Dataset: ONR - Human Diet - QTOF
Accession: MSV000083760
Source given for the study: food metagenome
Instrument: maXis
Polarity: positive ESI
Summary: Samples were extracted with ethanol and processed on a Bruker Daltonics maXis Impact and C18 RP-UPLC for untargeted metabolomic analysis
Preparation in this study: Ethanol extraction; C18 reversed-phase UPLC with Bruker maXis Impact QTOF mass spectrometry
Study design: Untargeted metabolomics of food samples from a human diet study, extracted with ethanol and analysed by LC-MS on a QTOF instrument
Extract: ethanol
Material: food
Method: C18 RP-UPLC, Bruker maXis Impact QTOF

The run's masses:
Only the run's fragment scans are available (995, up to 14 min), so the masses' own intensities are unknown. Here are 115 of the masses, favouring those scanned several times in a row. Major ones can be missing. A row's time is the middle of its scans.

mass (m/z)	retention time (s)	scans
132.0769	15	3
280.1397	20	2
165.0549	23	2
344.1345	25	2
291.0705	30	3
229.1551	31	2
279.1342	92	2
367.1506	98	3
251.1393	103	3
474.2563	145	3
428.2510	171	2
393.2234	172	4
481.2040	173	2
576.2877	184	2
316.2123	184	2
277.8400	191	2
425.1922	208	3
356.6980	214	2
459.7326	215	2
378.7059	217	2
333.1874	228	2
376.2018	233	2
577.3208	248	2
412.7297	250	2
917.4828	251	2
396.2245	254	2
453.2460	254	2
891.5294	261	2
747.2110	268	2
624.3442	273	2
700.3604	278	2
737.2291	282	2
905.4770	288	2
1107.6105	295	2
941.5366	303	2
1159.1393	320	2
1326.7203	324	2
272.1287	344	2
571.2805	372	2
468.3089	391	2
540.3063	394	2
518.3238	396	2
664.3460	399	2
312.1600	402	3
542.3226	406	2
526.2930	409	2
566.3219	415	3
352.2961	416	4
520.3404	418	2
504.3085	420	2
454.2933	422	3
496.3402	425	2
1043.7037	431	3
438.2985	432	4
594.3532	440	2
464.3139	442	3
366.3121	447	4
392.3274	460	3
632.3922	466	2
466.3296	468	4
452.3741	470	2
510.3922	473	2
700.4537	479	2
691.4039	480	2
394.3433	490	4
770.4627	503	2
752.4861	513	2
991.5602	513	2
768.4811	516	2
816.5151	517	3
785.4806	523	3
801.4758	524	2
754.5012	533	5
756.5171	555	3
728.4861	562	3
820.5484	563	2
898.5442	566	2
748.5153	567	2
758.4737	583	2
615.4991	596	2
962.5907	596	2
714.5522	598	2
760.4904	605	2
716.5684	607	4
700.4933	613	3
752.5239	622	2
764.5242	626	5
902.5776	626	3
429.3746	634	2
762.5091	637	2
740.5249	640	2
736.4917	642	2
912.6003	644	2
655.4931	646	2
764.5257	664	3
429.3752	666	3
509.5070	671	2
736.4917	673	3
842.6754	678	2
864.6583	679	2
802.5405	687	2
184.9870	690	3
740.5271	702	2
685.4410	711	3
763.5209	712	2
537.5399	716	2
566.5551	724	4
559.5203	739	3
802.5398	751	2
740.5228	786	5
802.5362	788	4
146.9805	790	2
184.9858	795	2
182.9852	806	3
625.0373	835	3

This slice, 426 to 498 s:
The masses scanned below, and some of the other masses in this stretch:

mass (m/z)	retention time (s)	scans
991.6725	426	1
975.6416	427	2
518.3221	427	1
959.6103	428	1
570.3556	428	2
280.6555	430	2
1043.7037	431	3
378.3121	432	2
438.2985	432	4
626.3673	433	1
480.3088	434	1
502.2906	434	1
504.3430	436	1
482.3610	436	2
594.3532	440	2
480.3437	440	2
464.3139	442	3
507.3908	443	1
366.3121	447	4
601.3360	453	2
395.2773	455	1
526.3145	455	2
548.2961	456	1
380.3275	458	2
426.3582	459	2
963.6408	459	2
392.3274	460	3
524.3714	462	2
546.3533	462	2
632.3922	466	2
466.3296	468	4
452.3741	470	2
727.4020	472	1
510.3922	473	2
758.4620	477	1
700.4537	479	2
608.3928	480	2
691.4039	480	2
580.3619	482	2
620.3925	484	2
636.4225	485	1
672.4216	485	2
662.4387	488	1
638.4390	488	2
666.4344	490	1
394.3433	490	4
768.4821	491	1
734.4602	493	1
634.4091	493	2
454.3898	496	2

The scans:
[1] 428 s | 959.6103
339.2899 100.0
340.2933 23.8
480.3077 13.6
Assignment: Best ion formula, uncertain: C46H93N2O14P2+.
Fragment ions: 339.2899: C21H39O3+

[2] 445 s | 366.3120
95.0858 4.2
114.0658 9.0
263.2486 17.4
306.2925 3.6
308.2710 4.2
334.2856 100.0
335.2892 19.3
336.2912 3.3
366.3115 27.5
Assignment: Ion C21H40N3O2+, likely [M+H]+ of C21H39N3O2; structure open.
Fragment ions: 366.3115: C21H40N3O2+ precursor | 334.2856: C20H36N3O+ (CH4O lost) | 308.2710: C18H34N3O+ (C3H6O lost) | 263.2486: C17H31N2+ (C4H9NO2 lost) | 114.0658: C4H8N3O+ | 95.0858: C7H11+

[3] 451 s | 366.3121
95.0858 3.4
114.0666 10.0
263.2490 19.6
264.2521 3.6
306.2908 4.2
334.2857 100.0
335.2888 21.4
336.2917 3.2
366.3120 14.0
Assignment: Ion C21H40N3O2+, likely [M+H]+ of C21H39N3O2; structure open.
Fragment ions: 366.3120: C21H40N3O2+ precursor | 334.2857: C20H36N3O+ (CH4O lost) | 306.2908: C19H36N3+ (C2H4O2 lost) | 263.2490: C17H31N2+ (C4H9NO2 lost) | 114.0666: C4H8N3O+

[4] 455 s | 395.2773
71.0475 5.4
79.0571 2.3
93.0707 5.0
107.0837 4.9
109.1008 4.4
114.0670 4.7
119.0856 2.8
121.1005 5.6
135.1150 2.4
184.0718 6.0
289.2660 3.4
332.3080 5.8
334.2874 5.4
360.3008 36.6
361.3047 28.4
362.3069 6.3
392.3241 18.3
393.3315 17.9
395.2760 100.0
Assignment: Low-mass fragments fit 119.0856 C9H11+, 109.1008 C8H13+, 93.0707 C7H9+. No formula scored well. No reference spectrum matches.

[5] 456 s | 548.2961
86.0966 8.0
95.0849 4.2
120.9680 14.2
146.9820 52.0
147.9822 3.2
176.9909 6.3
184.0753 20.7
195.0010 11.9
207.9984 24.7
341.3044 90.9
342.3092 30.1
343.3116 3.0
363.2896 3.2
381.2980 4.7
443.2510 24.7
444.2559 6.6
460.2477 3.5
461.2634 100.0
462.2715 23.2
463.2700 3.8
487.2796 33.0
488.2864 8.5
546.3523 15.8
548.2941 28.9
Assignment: Ion formula C24H48NNaO9P+; adduct and structure open. Likely class: Glycerophospholipids.
Fragment ions: 548.2941: C24H48NNaO9P+ precursor | 487.2796: C23H45NaO7P+ (CH3NO2 lost) | 381.2980: C21H42NaO4+ (C3H6NO5P lost) | 341.3044: C21H41O3+ | 207.9984: C3H8NNaO6P+ | 184.0753: C12H10NO+ | 146.9820: C2H5NaO4P+ | 120.9680: C2H2O4P+ | 95.0849: C7H11+ | 86.0966: C5H12N+

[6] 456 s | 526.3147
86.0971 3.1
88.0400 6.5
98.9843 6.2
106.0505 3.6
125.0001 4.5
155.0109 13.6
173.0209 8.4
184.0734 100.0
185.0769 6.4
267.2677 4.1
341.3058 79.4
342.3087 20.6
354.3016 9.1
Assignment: Tentatively the lipid LPS 18:0 (C24H48NO9P, [M+H]+).
Fragment ions: 354.3016: C21H40NO3+ (C3H9O6P lost) | 341.3058: C21H41O3+ (C3H8NO6P lost) | 184.0734: C5H15NO4P+ | 173.0209: C3H10O6P+ | 155.0109: C3H8O5P+ | 125.0001: C2H6O4P+ | 98.9843: H4O4P+ | 88.0400: C3H6NO2+

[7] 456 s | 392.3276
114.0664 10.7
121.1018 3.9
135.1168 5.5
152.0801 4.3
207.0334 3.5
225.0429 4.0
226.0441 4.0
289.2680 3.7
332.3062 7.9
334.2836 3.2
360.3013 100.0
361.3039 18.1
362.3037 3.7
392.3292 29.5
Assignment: Mass differences fit CH4O to 360.3013. Low-mass fragments fit 135.1168 C10H15+, 114.0664 C4H8N3O+. Tentative formulas, best first: C23H42N3O2+, score 0.38. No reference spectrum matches.

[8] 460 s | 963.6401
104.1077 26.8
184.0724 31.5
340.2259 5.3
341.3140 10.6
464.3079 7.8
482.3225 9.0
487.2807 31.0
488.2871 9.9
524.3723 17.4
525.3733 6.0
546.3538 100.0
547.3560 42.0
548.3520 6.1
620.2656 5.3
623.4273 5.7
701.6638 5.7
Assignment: Best ion formula, uncertain: C46H97N2O14P2+. A better scan would help confirm this.
Fragment ions: 623.4273: C32H64O9P+ | 340.2259: C15H35NO5P+ | 104.1077: C5H14NO+

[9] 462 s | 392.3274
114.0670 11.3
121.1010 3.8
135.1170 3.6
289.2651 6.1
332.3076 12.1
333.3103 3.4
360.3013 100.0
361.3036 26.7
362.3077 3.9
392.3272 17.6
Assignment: Mass differences fit CH4O to 360.3013, C2H4O2 to 332.3076. Tentative formulas, best first: C23H42N3O2+, score 0.50. The first would be C23H41N3O2 as [M+H]+. If C23H42N3O2+: assigned product ions: 360.3013 C22H38N3O+, 332.3076 C21H38N3+, 289.2651 C19H33N2+, 114.0670 C4H8N3O+. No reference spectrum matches.

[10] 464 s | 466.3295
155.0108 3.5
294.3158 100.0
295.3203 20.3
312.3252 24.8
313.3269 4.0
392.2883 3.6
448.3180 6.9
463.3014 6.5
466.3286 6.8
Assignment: Ion C23H49NO6P+, likely [M+H]+ of C23H48NO6P; structure open. Likely class: Glycerophospholipids. A better scan would help confirm this.
Fragment ions: 466.3286: C23H49NO6P+ precursor | 448.3180: C23H47NO5P+ (H2O lost) | 294.3158: C20H40N+ (C3H9O6P lost)

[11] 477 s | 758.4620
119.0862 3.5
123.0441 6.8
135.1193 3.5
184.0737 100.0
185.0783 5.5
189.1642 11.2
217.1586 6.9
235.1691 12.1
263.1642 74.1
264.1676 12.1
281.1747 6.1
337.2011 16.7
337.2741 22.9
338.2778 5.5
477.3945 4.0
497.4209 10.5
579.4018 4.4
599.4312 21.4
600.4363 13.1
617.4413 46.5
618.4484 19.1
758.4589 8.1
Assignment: Best ion formula, uncertain: C39H69NO11P+.
Fragment ions: 758.4589: C39H69NO11P+ precursor | 618.4484: C33H65NO7P+ (C6H4O4 lost) | 579.4018: C30H60O8P+ (C9H9NO3 lost) | 497.4209: C30H57O5+ | 477.3945: C30H53O4+ | 337.2741: C21H37O3+ | 337.2011: C19H29O5+ | 281.1747: C16H25O4+ | 263.1642: C16H23O3+ | 235.1691: C15H23O2+ | 217.1586: C15H21O+ | 189.1642: C14H21+ | 184.0737: C5H15NO4P+ | 123.0441: C7H7O2+

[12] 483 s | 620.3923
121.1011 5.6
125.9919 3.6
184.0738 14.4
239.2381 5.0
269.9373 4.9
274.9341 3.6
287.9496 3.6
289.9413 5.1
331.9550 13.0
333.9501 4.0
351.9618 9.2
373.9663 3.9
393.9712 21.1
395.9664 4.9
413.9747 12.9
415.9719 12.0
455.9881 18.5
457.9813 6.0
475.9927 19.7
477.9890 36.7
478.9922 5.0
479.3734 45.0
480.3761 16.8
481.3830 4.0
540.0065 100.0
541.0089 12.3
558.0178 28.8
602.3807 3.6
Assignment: Best ion formula, uncertain: C31H59NO9P+. A better scan would help confirm this. Much of the strong signal is not assigned to this ion.

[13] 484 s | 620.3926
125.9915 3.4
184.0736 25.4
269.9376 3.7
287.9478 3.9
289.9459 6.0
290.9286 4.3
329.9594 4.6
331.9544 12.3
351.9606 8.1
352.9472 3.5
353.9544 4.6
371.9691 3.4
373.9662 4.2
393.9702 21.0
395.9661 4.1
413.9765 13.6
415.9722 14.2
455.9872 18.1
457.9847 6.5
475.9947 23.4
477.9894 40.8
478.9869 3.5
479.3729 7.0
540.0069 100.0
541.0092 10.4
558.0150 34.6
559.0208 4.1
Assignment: Best ion formula, uncertain: C31H59NO9P+. A better scan would help confirm this. Much of the strong signal is not assigned to this ion.

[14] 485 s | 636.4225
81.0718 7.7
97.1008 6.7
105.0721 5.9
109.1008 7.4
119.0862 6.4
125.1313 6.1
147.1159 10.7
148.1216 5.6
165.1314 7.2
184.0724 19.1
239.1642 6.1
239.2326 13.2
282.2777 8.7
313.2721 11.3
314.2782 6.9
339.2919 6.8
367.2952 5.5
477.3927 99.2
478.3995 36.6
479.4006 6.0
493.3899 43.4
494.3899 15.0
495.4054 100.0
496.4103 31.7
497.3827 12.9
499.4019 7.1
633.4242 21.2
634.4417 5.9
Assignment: Mass differences fit C2H8NO4P to 495.4054. Low-mass fragments fit 119.0862 C9H11+, 109.1008 C8H13+, 97.1008 C7H13+. Tentative formulas, best first: C34H58N3O8+, score 0.27. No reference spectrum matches.

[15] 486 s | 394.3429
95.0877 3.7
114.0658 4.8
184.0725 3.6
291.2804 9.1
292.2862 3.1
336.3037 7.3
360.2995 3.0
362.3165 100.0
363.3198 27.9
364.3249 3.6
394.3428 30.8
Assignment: Mass differences fit CH4O to 362.3165. Tentative formulas, best first: C23H44N3O2+, score 0.28. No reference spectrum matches.

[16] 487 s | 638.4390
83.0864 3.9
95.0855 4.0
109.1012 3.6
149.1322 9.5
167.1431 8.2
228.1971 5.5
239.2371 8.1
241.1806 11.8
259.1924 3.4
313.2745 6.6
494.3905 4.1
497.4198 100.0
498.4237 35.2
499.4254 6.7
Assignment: Ion formula C32H65NO9P+; adduct and structure open.
Fragment ions: 497.4198: C30H57O5+ (C2H8NO4P lost) | 313.2745: C19H37O3+ | 241.1806: C14H25O3+ | 239.2371: C16H31O+ | 228.1971: C13H26NO2+ | 167.1431: C11H19O+ | 149.1322: C11H17+

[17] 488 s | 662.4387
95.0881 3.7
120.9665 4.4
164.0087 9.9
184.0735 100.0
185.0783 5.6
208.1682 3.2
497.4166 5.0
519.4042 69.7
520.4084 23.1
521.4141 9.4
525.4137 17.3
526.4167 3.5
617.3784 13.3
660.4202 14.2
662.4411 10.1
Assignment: Best ion formula, uncertain: C34H65NO9P+. A better scan would help confirm this.
Fragment ions: 662.4411: C34H65NO9P+ precursor | 519.4042: C32H55O5+ | 184.0735: C5H15NO4P+

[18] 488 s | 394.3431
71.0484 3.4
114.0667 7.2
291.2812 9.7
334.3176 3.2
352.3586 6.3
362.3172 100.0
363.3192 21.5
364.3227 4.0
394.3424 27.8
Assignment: Mass differences fit CH4O to 362.3172. Tentative formulas, best first: C23H44N3O2+, score 0.50. The first would be C23H43N3O2 as [M+H]+. If C23H44N3O2+: fragments: 362.3172 C22H40N3O+, 291.2812 C19H35N2+, 114.0667 C4H8N3O+. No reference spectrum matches.

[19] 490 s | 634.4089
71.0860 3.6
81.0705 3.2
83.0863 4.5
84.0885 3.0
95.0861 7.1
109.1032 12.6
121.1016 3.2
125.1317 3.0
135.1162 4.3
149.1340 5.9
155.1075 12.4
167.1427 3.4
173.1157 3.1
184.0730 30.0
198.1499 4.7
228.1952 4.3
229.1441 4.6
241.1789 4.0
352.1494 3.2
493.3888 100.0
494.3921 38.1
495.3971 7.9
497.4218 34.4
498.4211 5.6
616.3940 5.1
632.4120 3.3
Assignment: Best ion formula, uncertain: C32H61NO9P+.
Fragment ions: 497.4218: C30H57O5+ (C2H4NO4P lost) | 493.3888: C30H53O5+ (C2H8NO4P lost) | 229.1441: C12H21O4+ | 198.1499: C11H20NO2+ | 184.0730: C5H15NO4P+ | 155.1075: C9H15O2+ | 135.1162: C10H15+ | 95.0861: C7H11+ | 83.0863: C6H11+

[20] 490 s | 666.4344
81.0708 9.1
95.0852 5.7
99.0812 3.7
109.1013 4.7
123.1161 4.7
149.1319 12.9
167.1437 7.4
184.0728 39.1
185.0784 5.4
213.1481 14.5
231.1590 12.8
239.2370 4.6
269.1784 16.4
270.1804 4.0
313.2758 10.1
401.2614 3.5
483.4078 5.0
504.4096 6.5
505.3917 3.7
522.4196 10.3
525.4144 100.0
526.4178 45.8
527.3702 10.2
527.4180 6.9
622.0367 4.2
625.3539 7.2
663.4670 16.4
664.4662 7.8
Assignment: Ion formula C33H65NO10P+; adduct and structure open.
Fragment ions: 527.3702: C26H56O8P+ (C7H9NO2 lost) | 525.4144: C31H57O6+ (C2H8NO4P lost) | 522.4196: C32H59O3P+• | 313.2758: C19H37O3+ | 269.1784: C18H23NO+• | 239.2370: C16H31O+ | 231.1590: C12H23O4+ | 213.1481: C12H21O3+ | 184.0728: C5H15NO4P+ | 167.1437: C11H19O+ | 109.1013: C8H13+ | 95.0852: C7H11+ | 81.0708: C6H9+

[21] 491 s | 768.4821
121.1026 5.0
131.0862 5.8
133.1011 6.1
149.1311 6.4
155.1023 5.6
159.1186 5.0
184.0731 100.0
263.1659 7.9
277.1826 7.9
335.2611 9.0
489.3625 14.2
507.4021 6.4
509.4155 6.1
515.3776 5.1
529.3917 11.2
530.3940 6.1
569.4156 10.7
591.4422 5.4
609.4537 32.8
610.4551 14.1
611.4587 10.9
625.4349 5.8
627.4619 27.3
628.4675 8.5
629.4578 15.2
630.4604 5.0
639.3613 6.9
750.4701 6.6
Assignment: Ion formula C41H71NO10P+; adduct and structure open.
Fragment ions: 750.4701: C41H69NO9P+ (H2O lost) | 611.4587: C39H64O3P+ (C2H7NO7 lost) | 609.4537: C39H61O5+ | 529.3917: C33H53O5+ | 509.4155: C38H53+ | 507.4021: C38H51+ | 263.1659: C16H23O3+ | 184.0731: C5H15NO4P+ | 133.1011: C10H13+ | 131.0862: C10H11+

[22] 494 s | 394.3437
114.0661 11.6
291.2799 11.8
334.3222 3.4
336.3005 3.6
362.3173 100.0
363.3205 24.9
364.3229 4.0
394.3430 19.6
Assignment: Mass differences fit CH4O to 362.3173. Tentative formulas, best first: C23H44N3O2+, score 0.69. The first would be C23H43N3O2 as [M+H]+. If C23H44N3O2+: peaks explained: 362.3173 C22H40N3O+, 291.2799 C19H35N2+, 114.0661 C4H8N3O+. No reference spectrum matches.

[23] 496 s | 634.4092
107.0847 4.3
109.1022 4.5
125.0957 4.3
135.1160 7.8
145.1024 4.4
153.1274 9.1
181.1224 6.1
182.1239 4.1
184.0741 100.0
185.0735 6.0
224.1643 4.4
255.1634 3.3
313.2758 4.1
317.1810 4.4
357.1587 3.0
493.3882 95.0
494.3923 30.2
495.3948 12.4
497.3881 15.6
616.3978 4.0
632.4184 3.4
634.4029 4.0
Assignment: Best ion formula, uncertain: C32H61NO9P+. Likely class: Glycerophospholipids. A better scan would help confirm this.
Fragment ions: 634.4029: C32H61NO9P+ precursor | 616.3978: C32H59NO8P+ (H2O lost) | 493.3882: C30H53O5+ (C2H8NO4P lost) | 313.2758: C19H37O3+ | 224.1643: C13H22NO2+ | 184.0741: C5H15NO4P+ | 181.1224: C11H17O2+ | 153.1274: C10H17O+ | 145.1024: C11H13+ | 125.0957: C8H13O+ | 109.1022: C8H13+

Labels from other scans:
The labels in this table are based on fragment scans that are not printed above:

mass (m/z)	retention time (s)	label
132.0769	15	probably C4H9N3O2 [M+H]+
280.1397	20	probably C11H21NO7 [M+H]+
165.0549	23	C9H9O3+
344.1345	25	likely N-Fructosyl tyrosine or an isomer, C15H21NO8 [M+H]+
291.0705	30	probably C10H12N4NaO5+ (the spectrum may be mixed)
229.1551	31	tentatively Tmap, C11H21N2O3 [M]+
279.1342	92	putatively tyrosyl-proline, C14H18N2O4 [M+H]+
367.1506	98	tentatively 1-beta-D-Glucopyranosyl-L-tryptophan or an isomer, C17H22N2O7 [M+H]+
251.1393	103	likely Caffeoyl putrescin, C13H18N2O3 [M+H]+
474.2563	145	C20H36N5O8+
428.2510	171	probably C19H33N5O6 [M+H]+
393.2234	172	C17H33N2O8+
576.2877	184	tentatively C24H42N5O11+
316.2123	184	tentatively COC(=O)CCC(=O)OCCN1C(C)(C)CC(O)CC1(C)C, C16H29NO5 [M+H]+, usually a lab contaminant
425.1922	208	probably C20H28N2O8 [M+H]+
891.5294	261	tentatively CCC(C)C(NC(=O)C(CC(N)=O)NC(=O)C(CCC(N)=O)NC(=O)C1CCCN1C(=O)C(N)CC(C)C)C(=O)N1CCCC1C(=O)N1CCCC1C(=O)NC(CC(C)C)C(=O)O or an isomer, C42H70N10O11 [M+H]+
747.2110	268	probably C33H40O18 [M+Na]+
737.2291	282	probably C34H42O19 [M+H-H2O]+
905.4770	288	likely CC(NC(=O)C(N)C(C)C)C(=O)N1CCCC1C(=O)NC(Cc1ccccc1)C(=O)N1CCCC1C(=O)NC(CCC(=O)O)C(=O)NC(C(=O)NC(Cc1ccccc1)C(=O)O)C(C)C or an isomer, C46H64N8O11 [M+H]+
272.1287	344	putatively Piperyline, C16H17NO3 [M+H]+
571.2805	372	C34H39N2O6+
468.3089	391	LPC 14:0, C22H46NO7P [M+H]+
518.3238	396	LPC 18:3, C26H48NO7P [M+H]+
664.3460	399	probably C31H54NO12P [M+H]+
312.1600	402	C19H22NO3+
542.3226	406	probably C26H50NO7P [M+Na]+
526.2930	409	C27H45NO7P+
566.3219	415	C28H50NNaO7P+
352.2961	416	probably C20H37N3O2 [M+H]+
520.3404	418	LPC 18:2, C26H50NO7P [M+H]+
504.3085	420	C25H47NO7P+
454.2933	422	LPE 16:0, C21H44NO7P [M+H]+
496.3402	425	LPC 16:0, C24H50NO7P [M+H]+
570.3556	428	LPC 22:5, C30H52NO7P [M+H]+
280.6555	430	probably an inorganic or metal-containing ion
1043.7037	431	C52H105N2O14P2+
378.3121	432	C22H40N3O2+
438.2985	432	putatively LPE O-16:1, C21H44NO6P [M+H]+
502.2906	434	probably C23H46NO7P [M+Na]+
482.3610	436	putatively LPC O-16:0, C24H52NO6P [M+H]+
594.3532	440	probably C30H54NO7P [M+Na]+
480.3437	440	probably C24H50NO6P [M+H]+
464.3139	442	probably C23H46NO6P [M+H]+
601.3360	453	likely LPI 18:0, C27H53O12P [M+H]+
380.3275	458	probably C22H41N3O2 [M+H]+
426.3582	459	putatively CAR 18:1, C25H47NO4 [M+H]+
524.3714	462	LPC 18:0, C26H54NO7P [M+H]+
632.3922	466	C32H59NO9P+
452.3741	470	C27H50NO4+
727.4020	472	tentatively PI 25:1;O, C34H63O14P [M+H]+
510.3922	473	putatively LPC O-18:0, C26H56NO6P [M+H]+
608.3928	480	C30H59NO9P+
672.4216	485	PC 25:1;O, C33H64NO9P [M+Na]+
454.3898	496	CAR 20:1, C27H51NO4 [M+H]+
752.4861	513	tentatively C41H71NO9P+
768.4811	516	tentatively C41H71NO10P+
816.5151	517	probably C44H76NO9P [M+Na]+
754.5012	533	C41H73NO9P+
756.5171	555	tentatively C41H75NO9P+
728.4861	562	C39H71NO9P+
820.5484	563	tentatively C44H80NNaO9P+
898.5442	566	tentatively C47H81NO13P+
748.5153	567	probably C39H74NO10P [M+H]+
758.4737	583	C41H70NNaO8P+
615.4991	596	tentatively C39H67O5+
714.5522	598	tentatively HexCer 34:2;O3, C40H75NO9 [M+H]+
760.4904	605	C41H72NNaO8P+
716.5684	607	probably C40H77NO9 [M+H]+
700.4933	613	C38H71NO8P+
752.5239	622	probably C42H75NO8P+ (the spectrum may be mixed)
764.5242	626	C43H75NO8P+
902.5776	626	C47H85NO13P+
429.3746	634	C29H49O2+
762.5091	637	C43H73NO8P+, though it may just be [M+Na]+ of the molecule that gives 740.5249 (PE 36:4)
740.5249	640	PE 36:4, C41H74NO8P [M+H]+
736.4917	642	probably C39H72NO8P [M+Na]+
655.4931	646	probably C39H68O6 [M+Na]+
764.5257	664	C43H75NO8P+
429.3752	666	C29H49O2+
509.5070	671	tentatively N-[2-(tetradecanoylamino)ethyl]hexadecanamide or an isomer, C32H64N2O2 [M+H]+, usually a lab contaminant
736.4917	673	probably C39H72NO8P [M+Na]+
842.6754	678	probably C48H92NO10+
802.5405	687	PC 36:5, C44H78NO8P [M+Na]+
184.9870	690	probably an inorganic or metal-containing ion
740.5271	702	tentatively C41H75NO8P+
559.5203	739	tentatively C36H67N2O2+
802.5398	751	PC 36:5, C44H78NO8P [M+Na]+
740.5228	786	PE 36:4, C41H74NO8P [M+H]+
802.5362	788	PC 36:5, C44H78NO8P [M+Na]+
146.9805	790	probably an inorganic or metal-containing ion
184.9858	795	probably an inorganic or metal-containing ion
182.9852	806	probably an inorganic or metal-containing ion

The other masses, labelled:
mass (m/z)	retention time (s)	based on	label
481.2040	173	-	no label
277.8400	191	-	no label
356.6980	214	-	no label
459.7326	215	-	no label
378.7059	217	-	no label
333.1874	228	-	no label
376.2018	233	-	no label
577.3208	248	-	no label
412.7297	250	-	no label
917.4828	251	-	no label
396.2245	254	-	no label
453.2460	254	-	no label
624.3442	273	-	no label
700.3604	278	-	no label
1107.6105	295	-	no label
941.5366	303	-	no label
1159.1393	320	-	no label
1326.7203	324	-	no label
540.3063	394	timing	probably [M+Na]+ of the molecule that gives 518.3238 (LPC 18:3)
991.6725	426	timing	probably [2M+H]+ of the molecule that gives 496.3402 (LPC 16:0)
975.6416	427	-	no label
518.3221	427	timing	probably [M+Na]+ of the molecule that gives 496.3402 (LPC 16:0)
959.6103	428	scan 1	tentatively C46H93N2O14P2+
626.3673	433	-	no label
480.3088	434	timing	probably [M+H]+ of the molecule that gives 502.2906 (C23H46NO7P)
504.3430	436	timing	probably [M+Na]+ of the molecule that gives 482.3610 (putatively LPC O-16:0)
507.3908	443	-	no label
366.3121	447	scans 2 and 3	probably C21H39N3O2 [M+H]+
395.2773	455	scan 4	no label
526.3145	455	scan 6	tentatively LPS 18:0, C24H48NO9P [M+H]+
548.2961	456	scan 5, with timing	probably [M+Na]+ of the molecule that gives 526.3145 (tentatively LPS 18:0)
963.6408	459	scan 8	tentatively C46H97N2O14P2+
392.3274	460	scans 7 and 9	no label
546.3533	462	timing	probably [M+Na]+ of the molecule that gives 524.3714 (LPC 18:0)
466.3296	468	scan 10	probably C23H48NO6P [M+H]+
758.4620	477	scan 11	tentatively C39H69NO11P+
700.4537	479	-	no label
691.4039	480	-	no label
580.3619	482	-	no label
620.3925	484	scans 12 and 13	tentatively C31H59NO9P+ (the spectrum may be mixed)
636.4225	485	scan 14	no label
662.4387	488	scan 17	tentatively C34H65NO9P+
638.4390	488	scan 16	C32H65NO9P+
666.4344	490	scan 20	C33H65NO10P+
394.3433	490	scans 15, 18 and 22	no label
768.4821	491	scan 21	C41H71NO10P+
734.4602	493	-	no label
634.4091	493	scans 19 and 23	tentatively C32H61NO9P+
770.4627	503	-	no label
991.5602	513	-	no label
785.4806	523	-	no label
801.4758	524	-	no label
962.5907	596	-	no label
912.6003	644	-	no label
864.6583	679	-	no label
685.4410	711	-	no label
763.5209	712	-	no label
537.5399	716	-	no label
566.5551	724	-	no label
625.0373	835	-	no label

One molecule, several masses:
- At 396 s, 2 masses probably come from one molecule, LPC 18:3 (C26H48NO7P): 518.3238 [M+H]+ and 540.3063 [M+Na]+.
- At 425 s, 3 masses probably come from one molecule, LPC 16:0 (C24H50NO7P): 496.3402 [M+H]+, 518.3221 [M+Na]+ and 991.6725 [2M+H]+.
- At 434 s, 2 masses probably come from one molecule, C23H46NO7P: 502.2906 [M+Na]+ and 480.3088 [M+H]+.
- At 436 s, 2 masses probably come from one molecule, putatively LPC O-16:0 (C24H52NO6P): 482.3610 [M+H]+ and 504.3430 [M+Na]+.
- At 455 s, 2 masses probably come from one molecule, tentatively LPS 18:0 (C24H48NO9P): 526.3145 [M+H]+ and 548.2961 [M+Na]+.
- At 462 s, 2 masses probably come from one molecule, LPC 18:0 (C26H54NO7P): 524.3714 [M+H]+ and 546.3533 [M+Na]+.